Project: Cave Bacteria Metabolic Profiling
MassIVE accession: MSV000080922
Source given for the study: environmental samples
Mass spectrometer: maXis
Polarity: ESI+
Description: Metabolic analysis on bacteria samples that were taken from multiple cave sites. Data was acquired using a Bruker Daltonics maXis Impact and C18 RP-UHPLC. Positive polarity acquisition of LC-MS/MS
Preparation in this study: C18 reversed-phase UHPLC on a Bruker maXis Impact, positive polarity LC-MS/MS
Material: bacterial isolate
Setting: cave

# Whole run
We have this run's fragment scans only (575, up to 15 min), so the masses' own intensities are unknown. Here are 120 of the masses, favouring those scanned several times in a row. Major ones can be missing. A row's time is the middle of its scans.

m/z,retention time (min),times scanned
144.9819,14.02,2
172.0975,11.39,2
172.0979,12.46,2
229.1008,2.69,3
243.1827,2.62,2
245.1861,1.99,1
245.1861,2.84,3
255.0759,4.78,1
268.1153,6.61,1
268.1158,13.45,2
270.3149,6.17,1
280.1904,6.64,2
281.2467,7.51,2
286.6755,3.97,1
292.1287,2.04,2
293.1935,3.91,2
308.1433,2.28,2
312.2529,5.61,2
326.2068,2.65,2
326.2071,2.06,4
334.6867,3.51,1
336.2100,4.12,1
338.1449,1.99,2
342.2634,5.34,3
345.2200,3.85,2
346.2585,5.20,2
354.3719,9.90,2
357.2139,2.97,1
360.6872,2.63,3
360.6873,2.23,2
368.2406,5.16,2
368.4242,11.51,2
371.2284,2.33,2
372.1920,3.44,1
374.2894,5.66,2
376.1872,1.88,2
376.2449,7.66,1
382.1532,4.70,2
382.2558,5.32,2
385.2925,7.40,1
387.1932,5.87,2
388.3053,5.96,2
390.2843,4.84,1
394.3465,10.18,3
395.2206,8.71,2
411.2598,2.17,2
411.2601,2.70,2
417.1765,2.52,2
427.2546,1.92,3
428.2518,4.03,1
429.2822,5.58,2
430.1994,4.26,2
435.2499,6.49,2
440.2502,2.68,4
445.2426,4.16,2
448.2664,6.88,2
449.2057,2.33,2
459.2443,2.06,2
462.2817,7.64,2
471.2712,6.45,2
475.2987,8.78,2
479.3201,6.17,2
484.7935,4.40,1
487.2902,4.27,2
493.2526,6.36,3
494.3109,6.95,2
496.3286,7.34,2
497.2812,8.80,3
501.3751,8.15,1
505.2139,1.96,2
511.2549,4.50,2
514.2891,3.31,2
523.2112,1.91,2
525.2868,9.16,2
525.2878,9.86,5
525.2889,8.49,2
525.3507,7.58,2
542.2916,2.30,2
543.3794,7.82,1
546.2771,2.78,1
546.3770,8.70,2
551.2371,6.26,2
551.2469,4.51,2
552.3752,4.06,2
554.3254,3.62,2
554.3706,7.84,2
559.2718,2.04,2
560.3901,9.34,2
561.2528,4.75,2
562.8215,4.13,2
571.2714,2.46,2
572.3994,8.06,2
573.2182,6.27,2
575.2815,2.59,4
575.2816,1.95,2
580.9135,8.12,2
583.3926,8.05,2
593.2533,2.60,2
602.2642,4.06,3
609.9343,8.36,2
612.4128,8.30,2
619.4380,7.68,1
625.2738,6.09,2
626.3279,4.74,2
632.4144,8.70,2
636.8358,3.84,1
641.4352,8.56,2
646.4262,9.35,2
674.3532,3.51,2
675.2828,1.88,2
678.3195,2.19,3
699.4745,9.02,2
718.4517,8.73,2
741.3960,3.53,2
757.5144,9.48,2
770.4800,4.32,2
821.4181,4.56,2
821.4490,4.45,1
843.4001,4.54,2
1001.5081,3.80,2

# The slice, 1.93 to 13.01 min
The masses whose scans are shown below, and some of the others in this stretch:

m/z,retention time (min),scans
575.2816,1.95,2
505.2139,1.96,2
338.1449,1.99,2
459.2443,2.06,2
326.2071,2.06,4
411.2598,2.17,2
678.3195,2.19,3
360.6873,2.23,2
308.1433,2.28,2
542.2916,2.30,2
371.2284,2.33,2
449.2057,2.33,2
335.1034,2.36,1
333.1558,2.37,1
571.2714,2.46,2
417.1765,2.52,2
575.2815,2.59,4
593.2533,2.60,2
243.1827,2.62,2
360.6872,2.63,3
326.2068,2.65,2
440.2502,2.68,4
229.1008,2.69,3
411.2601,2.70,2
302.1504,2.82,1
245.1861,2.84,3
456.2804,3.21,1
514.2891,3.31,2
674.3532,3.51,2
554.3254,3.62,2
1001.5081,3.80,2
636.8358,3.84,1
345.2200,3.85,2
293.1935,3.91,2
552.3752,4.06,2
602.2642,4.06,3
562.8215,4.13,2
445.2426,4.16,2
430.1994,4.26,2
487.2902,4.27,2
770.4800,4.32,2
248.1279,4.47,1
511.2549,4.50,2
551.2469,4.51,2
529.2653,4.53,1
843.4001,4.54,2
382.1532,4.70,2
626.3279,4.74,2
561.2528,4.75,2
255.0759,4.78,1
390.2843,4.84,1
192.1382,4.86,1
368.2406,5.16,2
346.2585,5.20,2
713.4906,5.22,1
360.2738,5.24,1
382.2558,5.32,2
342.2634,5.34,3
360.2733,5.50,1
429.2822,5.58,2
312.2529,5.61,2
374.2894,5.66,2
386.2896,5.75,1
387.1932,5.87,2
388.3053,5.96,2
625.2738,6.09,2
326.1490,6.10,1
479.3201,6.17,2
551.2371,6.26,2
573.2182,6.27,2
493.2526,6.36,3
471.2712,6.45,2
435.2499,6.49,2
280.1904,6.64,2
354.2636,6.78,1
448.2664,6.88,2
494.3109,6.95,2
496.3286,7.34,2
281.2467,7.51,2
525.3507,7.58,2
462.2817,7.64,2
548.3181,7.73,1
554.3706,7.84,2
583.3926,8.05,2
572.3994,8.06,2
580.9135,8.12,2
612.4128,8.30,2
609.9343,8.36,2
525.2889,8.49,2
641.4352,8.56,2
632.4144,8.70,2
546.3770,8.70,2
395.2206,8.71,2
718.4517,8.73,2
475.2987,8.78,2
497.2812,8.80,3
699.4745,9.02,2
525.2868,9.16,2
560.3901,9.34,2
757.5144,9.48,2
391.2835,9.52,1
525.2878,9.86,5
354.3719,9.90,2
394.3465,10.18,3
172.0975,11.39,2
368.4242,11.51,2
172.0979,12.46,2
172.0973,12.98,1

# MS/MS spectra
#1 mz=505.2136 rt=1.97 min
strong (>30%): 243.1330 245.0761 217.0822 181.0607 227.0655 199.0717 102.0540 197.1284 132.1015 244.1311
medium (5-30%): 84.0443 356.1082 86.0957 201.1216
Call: Likely formula C20H32N4O11 ([M+H]+, ion C20H33N4O11+).
Peaks:
  84.0443 = C4H6NO+
  86.0957 = C5H12N+
  102.0540 = C4H8NO2+
  132.1015 = C6H14NO2+
  181.0607 = C8H9N2O3+
  197.1284 = C10H17N2O2+
  199.0717 = C8H11N2O4+
  201.1216 = C9H17N2O3+
  217.0822 = C8H13N2O5+
  227.0655 = C9H11N2O5+
  245.0761 = C9H13N2O6+
  356.1082 = C14H18N3O8+

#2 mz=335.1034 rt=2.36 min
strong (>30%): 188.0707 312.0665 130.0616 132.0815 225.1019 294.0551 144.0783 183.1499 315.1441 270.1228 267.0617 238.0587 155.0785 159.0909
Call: Not annotated.

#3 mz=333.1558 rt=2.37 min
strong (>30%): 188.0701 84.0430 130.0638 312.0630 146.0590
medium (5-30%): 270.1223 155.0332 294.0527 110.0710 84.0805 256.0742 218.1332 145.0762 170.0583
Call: Tentative formulas, best first: C16H21N4O4+, score 0.30. Fragments with one fitting formula: 84.0805 C5H10N+. Commonly read as 84.0805 (lysine or pipecolate immonium), though other structures fit.

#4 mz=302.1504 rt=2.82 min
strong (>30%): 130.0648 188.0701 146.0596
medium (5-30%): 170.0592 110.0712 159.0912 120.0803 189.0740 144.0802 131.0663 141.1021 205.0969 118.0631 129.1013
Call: Likely formula C16H19N3O3 ([M+H]+, ion C16H20N3O3+).
Peaks:
  110.0712 = C5H8N3+
  120.0803 = C8H10N+
  129.1013 = C6H13N2O+
  130.0648 = C9H8N+
  141.1021 = C7H13N2O+
  144.0802 = C10H10N+
  146.0596 = C9H8NO+
  159.0912 = C10H11N2+
  170.0592 = C11H8NO+
  188.0701 = C11H10NO2+
  205.0969 = C11H13N2O2+
Chance of each structure for C16H19N3O3 [M+H]+:
  prolyltryptophan, O=C(O)C(Cc1c[nH]c2ccccc12)NC(=O)C1CCCN1 37%
  other 63%

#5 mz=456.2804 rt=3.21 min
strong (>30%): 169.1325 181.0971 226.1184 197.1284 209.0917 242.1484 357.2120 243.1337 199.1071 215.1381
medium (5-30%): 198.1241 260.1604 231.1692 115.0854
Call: Likely formula C21H37N5O6 ([M+H]+, ion C21H38N5O6+).
Peaks:
  169.1325 = C9H17N2O+
  181.0971 = C9H13N2O2+
  197.1284 = C10H17N2O2+
  198.1241 = C9H16N3O2+
  199.1071 = C9H15N2O3+
  209.0917 = C10H13N2O3+
  215.1381 = C10H19N2O3+
  226.1184 = C10H16N3O3+
  231.1692 = C11H23N2O3+
  243.1337 = C11H19N2O4+
  260.1604 = C11H22N3O4+
  357.2120 = C16H29N4O5+

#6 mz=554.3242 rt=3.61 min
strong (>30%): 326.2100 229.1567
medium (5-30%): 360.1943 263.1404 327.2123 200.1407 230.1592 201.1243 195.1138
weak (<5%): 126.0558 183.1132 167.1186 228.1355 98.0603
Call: Likely formula C26H43N5O8 ([M+H]+, ion C26H44N5O8+). Class: Polypeptides.
Peaks:
  126.0558 = C6H8NO2+
  195.1138 = C10H15N2O2+
  200.1407 = C9H18N3O2+
  201.1243 = C9H17N2O3+
Chance of each structure for C26H43N5O8 [M+H]+:
  CCC(C)C(NC(=O)C1CCCN1C(=O)C1CCCN1C(=O)C(NC(=O)C(N)CC(=O)O)C(C)CC)C(=O)O (in silico) 8%
  CCC(C)C(NC(=O)C(N)CC(=O)O)C(=O)N1CCCC1C(=O)N1CCCC1C(=O)NC(CC(C)C)C(=O)O (in silico) 3%
  other 89%

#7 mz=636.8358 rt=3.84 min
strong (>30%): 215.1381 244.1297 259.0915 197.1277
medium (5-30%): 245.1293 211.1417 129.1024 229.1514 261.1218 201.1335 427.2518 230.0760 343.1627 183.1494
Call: No confident match or formula.

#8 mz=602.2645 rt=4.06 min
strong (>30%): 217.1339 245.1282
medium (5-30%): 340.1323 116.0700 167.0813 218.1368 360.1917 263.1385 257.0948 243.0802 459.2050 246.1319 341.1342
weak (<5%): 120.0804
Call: Likely formula C29H39N5O7S ([M+H]+, ion C29H40N5O7S+).
Peaks:
  116.0700 = C5H10NO2+
  120.0804 = C8H10N+
  167.0813 = C8H11N2O2+
  217.1339 = C13H17N2O+
  245.1282 = C14H17N2O2+
  263.1385 = C14H19N2O3+
Chance of each structure for C29H39N5O7S [M+H]+:
  CSCCC(NC(=O)C1CCC(=O)N1)C(=O)N1CCCC1C(=O)NC(Cc1ccccc1)C(=O)N1CCCC1C(=O)O (in silico) 22%
  other 78%

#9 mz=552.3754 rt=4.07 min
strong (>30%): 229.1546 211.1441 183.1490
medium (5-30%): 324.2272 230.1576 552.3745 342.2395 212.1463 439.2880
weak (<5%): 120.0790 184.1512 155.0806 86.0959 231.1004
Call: Likely formula C28H49N5O6 ([M+H]+, ion C28H50N5O6+).
Peaks:
  155.0806 = C7H11N2O2+
  183.1490 = C10H19N2O+
  211.1441 = C11H19N2O2+
  229.1546 = C11H21N2O3+
  439.2880 = C22H39N4O5+
  552.3745 = precursor
Chance of each structure for C28H49N5O6 [M+H]+:
  CC(C)CC(N)C(=O)N1CCCC1C(=O)NC(CC(C)C)C(=O)N1CCCC1C(=O)NC(CC(C)C)C(=O)O 33%
  CCC(C)C(N)C(=O)N1CCCC1C(=O)NC(C(=O)N1CCCC1C(=O)NC(C(=O)O)C(C)CC)C(C)CC (in silico) 10%
  other 57%

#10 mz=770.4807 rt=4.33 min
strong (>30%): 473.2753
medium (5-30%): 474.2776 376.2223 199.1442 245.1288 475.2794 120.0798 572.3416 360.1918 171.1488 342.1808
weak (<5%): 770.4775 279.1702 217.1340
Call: Likely formula C40H63N7O8 ([M+H]+, ion C40H64N7O8+).
Peaks:
  120.0798 = C8H10N+
  171.1488 = C9H19N2O+
  199.1442 = C10H19N2O2+
  217.1340 = C13H17N2O+
  245.1288 = C14H17N2O2+
  279.1702 = C15H23N2O3+
  770.4775 = precursor
Chance of each structure for C40H63N7O8 [M+H]+:
  CC(C)CC(NC(=O)C(Cc1ccccc1)NC(=O)C1CCCN1C(=O)C1CCCN1C(=O)C(NC(=O)C(NC(=O)C(N)C(C)C)C(C)C)C(C)C)C(=O)O (in silico) 15%
  other 85%

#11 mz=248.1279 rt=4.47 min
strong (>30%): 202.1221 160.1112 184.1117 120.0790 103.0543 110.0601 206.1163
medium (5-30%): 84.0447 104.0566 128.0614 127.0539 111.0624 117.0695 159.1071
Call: Likely formula C14H17NO3 ([M+H]+, ion C14H18NO3+).
Peaks:
  84.0447 = C4H6NO+
  103.0543 = C8H7+
  110.0601 = C6H8NO+
  117.0695 = C9H9+
  127.0539 = C10H7+
  160.1112 = C11H14N+
  184.1117 = C13H14N+
  202.1221 = C13H16NO+
  206.1163 = C12H16NO2+
Chance of each structure for C14H17NO3 [M+H]+:
  2-(4-oxopent-2-en-2-ylamino)-3-phenylpropanoic acid, CC(=O)C=C(C)NC(Cc1ccccc1)C(=O)O 15%
  other 85%

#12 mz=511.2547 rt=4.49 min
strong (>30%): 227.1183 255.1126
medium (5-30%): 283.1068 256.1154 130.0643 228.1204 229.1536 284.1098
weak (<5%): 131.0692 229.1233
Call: Likely formula C27H34N4O6 ([M+H]+, ion C27H35N4O6+).
Peaks:
  130.0643 = C9H8N+
  227.1183 = C14H15N2O+
  229.1536 = C11H21N2O3+
  255.1126 = C15H15N2O2+

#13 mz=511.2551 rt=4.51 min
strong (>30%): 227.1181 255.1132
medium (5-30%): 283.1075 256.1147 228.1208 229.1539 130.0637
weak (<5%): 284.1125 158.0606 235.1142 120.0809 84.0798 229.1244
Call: Likely formula C27H34N4O6 ([M+H]+, ion C27H35N4O6+).
Peaks:
  130.0637 = C9H8N+
  227.1181 = C14H15N2O+
  229.1539 = C11H21N2O3+
  255.1132 = C15H15N2O2+
  283.1075 = C16H15N2O3+

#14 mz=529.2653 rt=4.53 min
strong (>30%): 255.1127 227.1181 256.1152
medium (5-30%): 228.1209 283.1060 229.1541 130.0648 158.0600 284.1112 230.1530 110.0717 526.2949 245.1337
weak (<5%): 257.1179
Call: Composition C27H37N4O7+; not identified further. This ion alone may not settle the call.
Peaks:
  110.0717 = C5H8N3+
  130.0648 = C9H8N+
  158.0600 = C10H8NO+
  227.1181 = C14H15N2O+
  229.1541 = C11H21N2O3+
  230.1530 = C15H20NO+
  245.1337 = C19H17+
  255.1127 = C15H15N2O2+

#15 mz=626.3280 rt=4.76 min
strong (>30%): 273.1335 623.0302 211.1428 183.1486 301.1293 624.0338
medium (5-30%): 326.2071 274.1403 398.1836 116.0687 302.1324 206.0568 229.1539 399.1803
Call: Likely formula C31H43N7O7 ([M+H]+, ion C31H44N7O7+).
Peaks:
  183.1486 = C10H19N2O+
  206.0568 = C9H8N3O3+
  229.1539 = C11H21N2O3+
  398.1836 = C20H24N5O4+

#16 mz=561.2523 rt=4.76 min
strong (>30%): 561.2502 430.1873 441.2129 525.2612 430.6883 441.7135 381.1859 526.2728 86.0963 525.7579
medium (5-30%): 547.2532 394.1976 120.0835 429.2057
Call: Level 4: C33H34F2N2O4 | [M+H]+.
Peaks:
  86.0963 = C5H12N+
  120.0835 = C5H11FNO+
  561.2502 = precursor

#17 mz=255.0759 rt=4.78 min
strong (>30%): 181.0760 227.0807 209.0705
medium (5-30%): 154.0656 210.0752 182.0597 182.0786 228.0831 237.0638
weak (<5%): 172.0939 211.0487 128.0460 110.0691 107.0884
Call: Likely formula C14H10N2O3 ([M+H]+, ion C14H11N2O3+).
Peaks:
  154.0656 = C11H8N+
  181.0760 = C12H9N2+
  182.0597 = C12H8NO+
  209.0705 = C13H9N2O+
  211.0487 = C12H7N2O2+
  227.0807 = C13H11N2O2+
  237.0638 = C14H9N2O2+
Chance of each structure for C14H10N2O3 [M+H]+:
  9H-Pyrido(3,4-b)indole-3-carboxylic acid, 1-acetyl-, CC(=O)c1nc(C(=O)O)cc2c1[nH]c1ccccc12 15%
  O=C(O)c1cc2c([nH]c3ccccc32)c(C=CO)n1 (in silico) 10%
  other 75%

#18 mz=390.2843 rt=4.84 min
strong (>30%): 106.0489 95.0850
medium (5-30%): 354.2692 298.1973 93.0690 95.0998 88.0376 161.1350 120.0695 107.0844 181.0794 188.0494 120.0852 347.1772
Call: Fragments with one fitting formula: 106.0489 C3H8NO3+, 88.0376 C3H6NO2+.

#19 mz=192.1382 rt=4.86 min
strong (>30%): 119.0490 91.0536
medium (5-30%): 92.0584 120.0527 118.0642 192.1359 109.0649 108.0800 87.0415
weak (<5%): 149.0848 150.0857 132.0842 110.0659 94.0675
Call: Composition C12H18NO+; not identified further.
Peaks:
  91.0536 = C7H7+
  108.0800 = C7H10N+
  109.0649 = C7H9O+
  118.0642 = C8H8N+
  119.0490 = C8H7O+

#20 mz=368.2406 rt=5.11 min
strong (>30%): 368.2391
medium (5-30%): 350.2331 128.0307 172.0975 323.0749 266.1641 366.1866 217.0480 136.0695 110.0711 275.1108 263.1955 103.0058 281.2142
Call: Best ion formula, uncertain: C18H35NNaO5+. This ion alone may not settle the call.

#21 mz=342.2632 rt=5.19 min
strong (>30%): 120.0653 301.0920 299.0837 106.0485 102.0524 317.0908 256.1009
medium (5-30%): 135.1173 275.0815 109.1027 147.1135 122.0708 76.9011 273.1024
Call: Best ion formula, uncertain: C19H36NO4+. Much of the strong signal is not assigned to this ion.

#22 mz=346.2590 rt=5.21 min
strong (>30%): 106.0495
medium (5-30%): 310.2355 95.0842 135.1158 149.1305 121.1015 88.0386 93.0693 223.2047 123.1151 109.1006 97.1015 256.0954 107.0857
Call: Likely formula C18H35NO5 ([M+H]+, ion C18H36NO5+).
Peaks:
  88.0386 = C3H6NO2+
  93.0693 = C7H9+
  95.0842 = C7H11+
  97.1015 = C7H13+
  106.0495 = C3H8NO3+
  107.0857 = C8H11+
  109.1006 = C8H13+
  121.1015 = C9H13+
  123.1151 = C9H15+
  135.1158 = C10H15+
  223.2047 = C15H27O+
  310.2355 = C18H32NO3+

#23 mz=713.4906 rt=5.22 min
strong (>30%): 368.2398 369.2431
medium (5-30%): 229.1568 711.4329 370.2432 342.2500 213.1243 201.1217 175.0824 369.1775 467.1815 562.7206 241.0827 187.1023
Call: Elutes with scan 22, and together they fit one molecule, C18H35NO5, as [M+H]+ there and [2M+Na]+ here. That would make the ion C36H70N2NaO10+.
Peaks:
  175.0824 = C8H12N2NaO+
  370.2432 = C16H36NO8+

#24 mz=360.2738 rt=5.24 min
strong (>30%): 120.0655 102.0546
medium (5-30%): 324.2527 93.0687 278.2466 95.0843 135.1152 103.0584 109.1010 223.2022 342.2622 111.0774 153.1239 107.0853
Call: Composition C19H38NO5+; not identified further.
Peaks:
  93.0687 = C7H9+
  95.0843 = C7H11+
  102.0546 = C4H8NO2+
  107.0853 = C8H11+
  109.1010 = C8H13+
  120.0655 = C4H10NO3+
  135.1152 = C10H15+
  278.2466 = C18H32NO+
  324.2527 = C19H34NO3+
  342.2622 = C19H36NO4+

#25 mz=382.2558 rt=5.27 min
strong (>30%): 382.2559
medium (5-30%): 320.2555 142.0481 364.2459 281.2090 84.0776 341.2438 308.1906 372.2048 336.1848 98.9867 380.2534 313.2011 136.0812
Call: Composition C19H37NNaO5+; not identified further. A better scan would help confirm this.

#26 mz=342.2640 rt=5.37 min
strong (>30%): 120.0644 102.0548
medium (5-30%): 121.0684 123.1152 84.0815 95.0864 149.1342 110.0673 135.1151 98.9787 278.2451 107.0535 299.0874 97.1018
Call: Composition C19H36NO4+; not identified further.
Peaks:
  84.0815 = C5H10N+
  95.0864 = C7H11+
  97.1018 = C7H13+
  102.0548 = C4H8NO2+
  120.0644 = C4H10NO3+
  123.1152 = C9H15+
  135.1151 = C10H15+
  149.1342 = C11H17+
  278.2451 = C18H32NO+

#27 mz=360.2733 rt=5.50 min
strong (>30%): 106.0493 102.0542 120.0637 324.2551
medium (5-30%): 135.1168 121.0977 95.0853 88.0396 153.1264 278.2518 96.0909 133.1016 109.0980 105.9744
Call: Best ion formula, uncertain: C19H38NO5+.
Peaks:
  88.0396 = C3H6NO2+
  95.0853 = C7H11+
  102.0542 = C4H8NO2+
  106.0493 = C3H8NO3+
  120.0637 = C4H10NO3+
  133.1016 = C10H13+
  135.1168 = C10H15+
  153.1264 = C10H17O+
  324.2551 = C19H34NO3+

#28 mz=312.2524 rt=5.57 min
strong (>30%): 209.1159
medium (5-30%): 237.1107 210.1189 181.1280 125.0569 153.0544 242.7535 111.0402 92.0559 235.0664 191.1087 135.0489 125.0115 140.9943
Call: Not annotated.

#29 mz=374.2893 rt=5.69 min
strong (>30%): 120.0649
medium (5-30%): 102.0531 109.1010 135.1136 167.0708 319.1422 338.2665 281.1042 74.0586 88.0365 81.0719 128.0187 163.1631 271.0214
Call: Best ion formula, uncertain: C20H40NO5+.
Peaks:
  74.0586 = C3H8NO+
  109.1010 = C8H13+
  120.0649 = C4H10NO3+
  167.0708 = C9H11O3+
  338.2665 = C20H36NO3+

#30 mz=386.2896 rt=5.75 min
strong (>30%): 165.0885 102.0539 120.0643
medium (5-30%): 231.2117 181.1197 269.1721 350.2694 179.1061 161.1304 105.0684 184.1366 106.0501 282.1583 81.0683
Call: Best ion formula, uncertain: C21H40NO5+. Much of the strong signal is not assigned to this ion.

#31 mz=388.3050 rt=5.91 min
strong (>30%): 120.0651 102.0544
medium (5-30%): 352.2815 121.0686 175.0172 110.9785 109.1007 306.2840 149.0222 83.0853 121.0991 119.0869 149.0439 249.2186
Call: Likely formula C21H41NO5 ([M+H]+, ion C21H42NO5+).
Peaks:
  83.0853 = C6H11+
  102.0544 = C4H8NO2+
  109.1007 = C8H13+
  119.0869 = C9H11+
  120.0651 = C4H10NO3+
  149.0439 = C5H9O5+
  352.2815 = C21H38NO3+

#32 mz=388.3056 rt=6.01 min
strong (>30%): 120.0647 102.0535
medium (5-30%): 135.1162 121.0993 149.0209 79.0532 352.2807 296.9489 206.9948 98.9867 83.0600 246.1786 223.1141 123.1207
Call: Composition C21H42NO5+; not identified further.
Peaks:
  79.0532 = C6H7+
  102.0535 = C4H8NO2+
  120.0647 = C4H10NO3+
  135.1162 = C10H15+
  352.2807 = C21H38NO3+

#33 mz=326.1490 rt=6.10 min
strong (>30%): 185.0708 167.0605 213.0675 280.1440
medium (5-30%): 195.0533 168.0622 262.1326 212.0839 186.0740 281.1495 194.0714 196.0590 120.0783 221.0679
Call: Likely formula C18H19N3O3 ([M+H]+, ion C18H20N3O3+).
Peaks:
  167.0605 = C11H7N2+
  185.0708 = C11H9N2O+
  194.0714 = C12H8N3+
  195.0533 = C12H7N2O+
  262.1326 = C17H16N3+
  280.1440 = C17H18N3O+
Chance of each structure for C18H19N3O3 [M+H]+:
  CC(C)CC(NC(=O)c1cc2c(cn1)[nH]c1ccccc12)C(=O)O 51%
  CCC(C)C(NC(=O)c1cc2c(cn1)[nH]c1ccccc12)C(=O)O 7%
  other 42%

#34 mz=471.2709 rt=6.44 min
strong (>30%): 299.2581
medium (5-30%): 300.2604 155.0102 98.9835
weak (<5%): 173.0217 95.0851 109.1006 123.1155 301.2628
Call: Lipid LPG 15:0 (C21H43O9P, [M+H]+); chains and positions are not fixed.
Peaks:
  98.9835 = H4O4P+
  155.0102 = C3H8O5P+
  299.2581 = C18H35O3+

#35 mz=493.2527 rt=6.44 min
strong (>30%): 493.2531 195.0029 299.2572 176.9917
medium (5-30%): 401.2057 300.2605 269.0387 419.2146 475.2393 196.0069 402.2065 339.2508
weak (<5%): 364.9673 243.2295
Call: Lipid LPG 15:0 (C21H43O9P, [M+Na]+); chains and positions are not fixed.
Peaks:
  176.9917 = C3H7NaO5P+
  195.0029 = C3H9NaO6P+
  299.2572 = C18H35O3+
  419.2146 = C18H37NaO7P+
  475.2393 = C21H41NaO8P+
  493.2531 = precursor

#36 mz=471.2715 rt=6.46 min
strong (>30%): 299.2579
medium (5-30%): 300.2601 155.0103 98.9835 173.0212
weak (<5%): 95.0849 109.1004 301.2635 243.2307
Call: Lipid LPG 15:0 (C21H43O9P, [M+H]+); chains and positions are not fixed.
Peaks:
  98.9835 = H4O4P+
  155.0103 = C3H8O5P+
  173.0212 = C3H10O6P+
  299.2579 = C18H35O3+

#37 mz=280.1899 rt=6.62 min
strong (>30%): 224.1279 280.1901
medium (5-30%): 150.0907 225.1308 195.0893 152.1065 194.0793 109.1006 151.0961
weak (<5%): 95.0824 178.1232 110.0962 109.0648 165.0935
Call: Likely formula C16H25NO3 ([M+H]+, ion C16H26NO3+).
Peaks:
  109.1006 = C8H13+
  110.0962 = C7H12N+
  150.0907 = C9H12NO+
  152.1065 = C9H14NO+
  178.1232 = C11H16NO+
  194.0793 = C10H12NO3+
  224.1279 = C12H18NO3+
  280.1901 = precursor

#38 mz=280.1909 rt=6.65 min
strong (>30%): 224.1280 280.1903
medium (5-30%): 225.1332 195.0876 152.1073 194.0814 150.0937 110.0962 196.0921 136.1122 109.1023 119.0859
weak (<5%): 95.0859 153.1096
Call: Likely formula C16H25NO3 ([M+H]+, ion C16H26NO3+).
Peaks:
  95.0859 = C7H11+
  109.1023 = C8H13+
  110.0962 = C7H12N+
  119.0859 = C9H11+
  136.1122 = C9H14N+
  152.1073 = C9H14NO+
  194.0814 = C10H12NO3+
  224.1280 = C12H18NO3+
  280.1903 = precursor

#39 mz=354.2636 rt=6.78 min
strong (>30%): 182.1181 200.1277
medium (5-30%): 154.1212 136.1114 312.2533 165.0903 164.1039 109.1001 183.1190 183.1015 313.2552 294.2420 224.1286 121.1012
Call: Composition C20H36NO4+; not identified further.
Peaks:
  109.1001 = C8H13+
  121.1012 = C9H13+
  136.1114 = C9H14N+
  154.1212 = C9H16NO+
  165.0903 = C10H13O2+
  182.1181 = C10H16NO2+
  183.1015 = C10H15O3+
  200.1277 = C10H18NO3+
  224.1286 = C12H18NO3+
  294.2420 = C18H32NO2+
  312.2533 = C18H34NO3+

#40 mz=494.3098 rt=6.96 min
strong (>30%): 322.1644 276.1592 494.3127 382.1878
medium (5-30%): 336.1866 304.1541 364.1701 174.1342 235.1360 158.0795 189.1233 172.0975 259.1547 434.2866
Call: Precursor loses C2H4O2 to 434.2866.

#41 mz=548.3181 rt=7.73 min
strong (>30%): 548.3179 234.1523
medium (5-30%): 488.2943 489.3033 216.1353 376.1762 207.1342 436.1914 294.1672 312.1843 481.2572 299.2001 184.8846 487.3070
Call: Precursor loses C2H4O2 to 488.2943.

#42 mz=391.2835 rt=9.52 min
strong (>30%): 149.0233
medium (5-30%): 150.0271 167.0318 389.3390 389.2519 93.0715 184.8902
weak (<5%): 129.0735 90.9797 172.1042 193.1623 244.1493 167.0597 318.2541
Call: Likely formula C24H38O4 ([M+H]+, ion C24H39O4+). Class: Benzene and substituted derivatives.
Peaks:
  93.0715 = C7H9+
  149.0233 = C8H5O3+

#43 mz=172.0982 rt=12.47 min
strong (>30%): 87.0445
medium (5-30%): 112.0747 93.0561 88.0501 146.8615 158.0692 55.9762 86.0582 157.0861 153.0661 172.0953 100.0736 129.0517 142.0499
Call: Composition C8H14NO3+; not identified further.
Peaks:
  86.0582 = C4H8NO+
  87.0445 = C4H7O2+
  93.0561 = C3H9O3+
  112.0747 = C6H10NO+
  142.0499 = C6H8NO3+
  172.0953 = precursor

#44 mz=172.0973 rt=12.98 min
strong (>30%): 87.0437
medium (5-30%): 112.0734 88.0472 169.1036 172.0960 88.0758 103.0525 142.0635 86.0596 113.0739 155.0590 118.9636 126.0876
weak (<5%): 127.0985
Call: Composition C8H14NO3+; not identified further.
Peaks:
  86.0596 = C4H8NO+
  87.0437 = C4H7O2+
  88.0758 = C4H10NO+
  172.0960 = precursor

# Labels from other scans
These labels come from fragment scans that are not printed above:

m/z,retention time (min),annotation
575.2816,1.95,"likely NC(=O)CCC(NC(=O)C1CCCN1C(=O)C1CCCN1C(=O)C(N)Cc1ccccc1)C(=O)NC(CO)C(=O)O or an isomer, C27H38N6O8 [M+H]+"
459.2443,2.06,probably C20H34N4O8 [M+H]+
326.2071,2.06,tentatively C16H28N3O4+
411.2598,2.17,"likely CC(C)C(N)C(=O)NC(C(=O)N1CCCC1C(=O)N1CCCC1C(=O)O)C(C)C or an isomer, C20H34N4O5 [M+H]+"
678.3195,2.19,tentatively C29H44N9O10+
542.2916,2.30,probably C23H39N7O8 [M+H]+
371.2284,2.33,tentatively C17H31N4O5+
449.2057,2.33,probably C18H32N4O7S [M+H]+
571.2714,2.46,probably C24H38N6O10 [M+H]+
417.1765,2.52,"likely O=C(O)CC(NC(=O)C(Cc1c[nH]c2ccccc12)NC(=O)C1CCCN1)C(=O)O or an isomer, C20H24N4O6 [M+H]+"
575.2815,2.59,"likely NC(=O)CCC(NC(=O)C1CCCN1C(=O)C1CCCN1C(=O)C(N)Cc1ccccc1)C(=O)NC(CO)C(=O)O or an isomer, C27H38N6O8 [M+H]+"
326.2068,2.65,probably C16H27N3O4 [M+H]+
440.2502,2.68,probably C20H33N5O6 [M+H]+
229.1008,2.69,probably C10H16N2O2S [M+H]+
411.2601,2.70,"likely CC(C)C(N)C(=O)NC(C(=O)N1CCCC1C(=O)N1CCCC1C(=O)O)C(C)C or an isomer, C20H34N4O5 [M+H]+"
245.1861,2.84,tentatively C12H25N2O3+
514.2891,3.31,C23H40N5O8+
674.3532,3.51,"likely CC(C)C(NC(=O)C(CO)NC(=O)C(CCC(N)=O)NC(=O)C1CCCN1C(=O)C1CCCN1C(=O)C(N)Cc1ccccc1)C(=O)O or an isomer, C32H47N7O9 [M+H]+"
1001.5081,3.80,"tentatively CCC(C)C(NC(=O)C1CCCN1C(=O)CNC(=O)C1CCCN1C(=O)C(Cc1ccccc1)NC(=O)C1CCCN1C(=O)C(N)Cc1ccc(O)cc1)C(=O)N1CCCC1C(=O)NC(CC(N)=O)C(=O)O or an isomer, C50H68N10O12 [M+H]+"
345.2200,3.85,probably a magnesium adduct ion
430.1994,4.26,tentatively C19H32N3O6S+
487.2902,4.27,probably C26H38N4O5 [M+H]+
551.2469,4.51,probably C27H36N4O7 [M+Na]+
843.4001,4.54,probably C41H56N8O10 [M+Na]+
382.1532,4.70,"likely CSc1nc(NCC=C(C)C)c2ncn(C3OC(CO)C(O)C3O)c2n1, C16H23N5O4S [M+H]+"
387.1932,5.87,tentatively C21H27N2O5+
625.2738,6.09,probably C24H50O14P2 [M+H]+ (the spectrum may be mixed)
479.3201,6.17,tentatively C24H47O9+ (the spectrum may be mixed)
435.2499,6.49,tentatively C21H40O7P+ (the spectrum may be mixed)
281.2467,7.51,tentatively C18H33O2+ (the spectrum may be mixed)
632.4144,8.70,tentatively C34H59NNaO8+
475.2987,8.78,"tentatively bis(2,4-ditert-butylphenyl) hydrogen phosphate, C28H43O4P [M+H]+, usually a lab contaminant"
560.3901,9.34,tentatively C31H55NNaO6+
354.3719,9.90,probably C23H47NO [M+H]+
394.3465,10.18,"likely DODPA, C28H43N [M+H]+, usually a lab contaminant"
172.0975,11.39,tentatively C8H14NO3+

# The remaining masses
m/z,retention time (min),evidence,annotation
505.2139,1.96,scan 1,probably C20H32N4O11 [M+H]+
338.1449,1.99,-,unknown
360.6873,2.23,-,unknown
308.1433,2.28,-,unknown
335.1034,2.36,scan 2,unknown
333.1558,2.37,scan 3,unknown
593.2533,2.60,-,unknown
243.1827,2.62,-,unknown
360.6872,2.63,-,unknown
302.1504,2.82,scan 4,probably C16H19N3O3 [M+H]+
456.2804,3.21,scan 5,probably C21H37N5O6 [M+H]+
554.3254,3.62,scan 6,probably C26H43N5O8 [M+H]+
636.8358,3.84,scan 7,unknown
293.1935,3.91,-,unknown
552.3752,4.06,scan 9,probably C28H49N5O6 [M+H]+
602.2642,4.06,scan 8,probably C29H39N5O7S [M+H]+
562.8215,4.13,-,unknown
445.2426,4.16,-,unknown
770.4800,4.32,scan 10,probably C40H63N7O8 [M+H]+
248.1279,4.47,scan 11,probably C14H17NO3 [M+H]+
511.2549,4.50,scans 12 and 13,probably C27H34N4O6 [M+H]+
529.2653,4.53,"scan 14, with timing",probably [M+H]+ of the molecule that gives 551.2469 (C27H36N4O7)
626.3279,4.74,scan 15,probably C31H43N7O7 [M+H]+
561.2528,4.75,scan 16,probably C33H34F2N2O4 [M+H]+
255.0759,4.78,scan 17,probably C14H10N2O3 [M+H]+
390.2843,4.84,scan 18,unknown
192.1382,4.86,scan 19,C12H18NO+
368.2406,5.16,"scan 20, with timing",probably [M+Na]+ of the molecule that gives 346.2585 (C18H35NO5)
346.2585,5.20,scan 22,probably C18H35NO5 [M+H]+
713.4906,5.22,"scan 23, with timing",probably [2M+Na]+ of the molecule that gives 346.2585 (C18H35NO5)
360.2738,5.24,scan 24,C19H38NO5+
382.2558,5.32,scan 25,probably C19H37NNaO5+
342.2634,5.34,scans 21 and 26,tentatively C19H36NO4+ (the spectrum may be mixed)
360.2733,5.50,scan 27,tentatively C19H38NO5+
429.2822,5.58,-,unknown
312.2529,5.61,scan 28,unknown
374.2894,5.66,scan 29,tentatively C20H40NO5+
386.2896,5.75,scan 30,tentatively C21H40NO5+ (the spectrum may be mixed)
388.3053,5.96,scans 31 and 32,probably C21H41NO5 [M+H]+
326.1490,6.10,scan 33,probably C18H19N3O3 [M+H]+
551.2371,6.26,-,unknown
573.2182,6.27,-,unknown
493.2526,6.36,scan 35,"LPG 15:0, C21H43O9P [M+Na]+"
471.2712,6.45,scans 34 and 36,"LPG 15:0, C21H43O9P [M+H]+"
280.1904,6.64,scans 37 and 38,probably C16H25NO3 [M+H]+
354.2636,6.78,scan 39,C20H36NO4+
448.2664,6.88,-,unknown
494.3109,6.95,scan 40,unknown
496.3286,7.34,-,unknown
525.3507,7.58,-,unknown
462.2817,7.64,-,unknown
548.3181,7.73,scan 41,unknown
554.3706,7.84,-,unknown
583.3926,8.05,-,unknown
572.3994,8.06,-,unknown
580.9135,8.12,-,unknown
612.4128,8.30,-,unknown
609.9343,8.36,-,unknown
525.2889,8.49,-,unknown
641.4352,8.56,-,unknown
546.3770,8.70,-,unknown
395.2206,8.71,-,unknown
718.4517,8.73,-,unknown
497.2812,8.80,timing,"probably [M+Na]+ of the molecule that gives 475.2987 (C28H43O4P), usually a lab contaminant"
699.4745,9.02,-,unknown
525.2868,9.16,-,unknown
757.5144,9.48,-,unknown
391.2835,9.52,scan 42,probably C24H38O4 [M+H]+
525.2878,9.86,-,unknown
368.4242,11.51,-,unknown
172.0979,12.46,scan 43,C8H14NO3+
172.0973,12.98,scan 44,C8H14NO3+

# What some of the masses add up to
- At 4.51 min, 2 masses probably come from one molecule, C27H36N4O7: 551.2469 [M+Na]+ and 529.2653 [M+H]+.
- At 5.20 min, 3 masses probably come from one molecule, C18H35NO5: 346.2585 [M+H]+, 368.2406 [M+Na]+ and 713.4906 [2M+Na]+.
- At 8.78 min, 2 masses probably come from one molecule, tentatively bis(2,4-ditert-butylphenyl) hydrogen phosphate (C28H43O4P), usually a lab contaminant: 475.2987 [M+H]+ and 497.2812 [M+Na]+.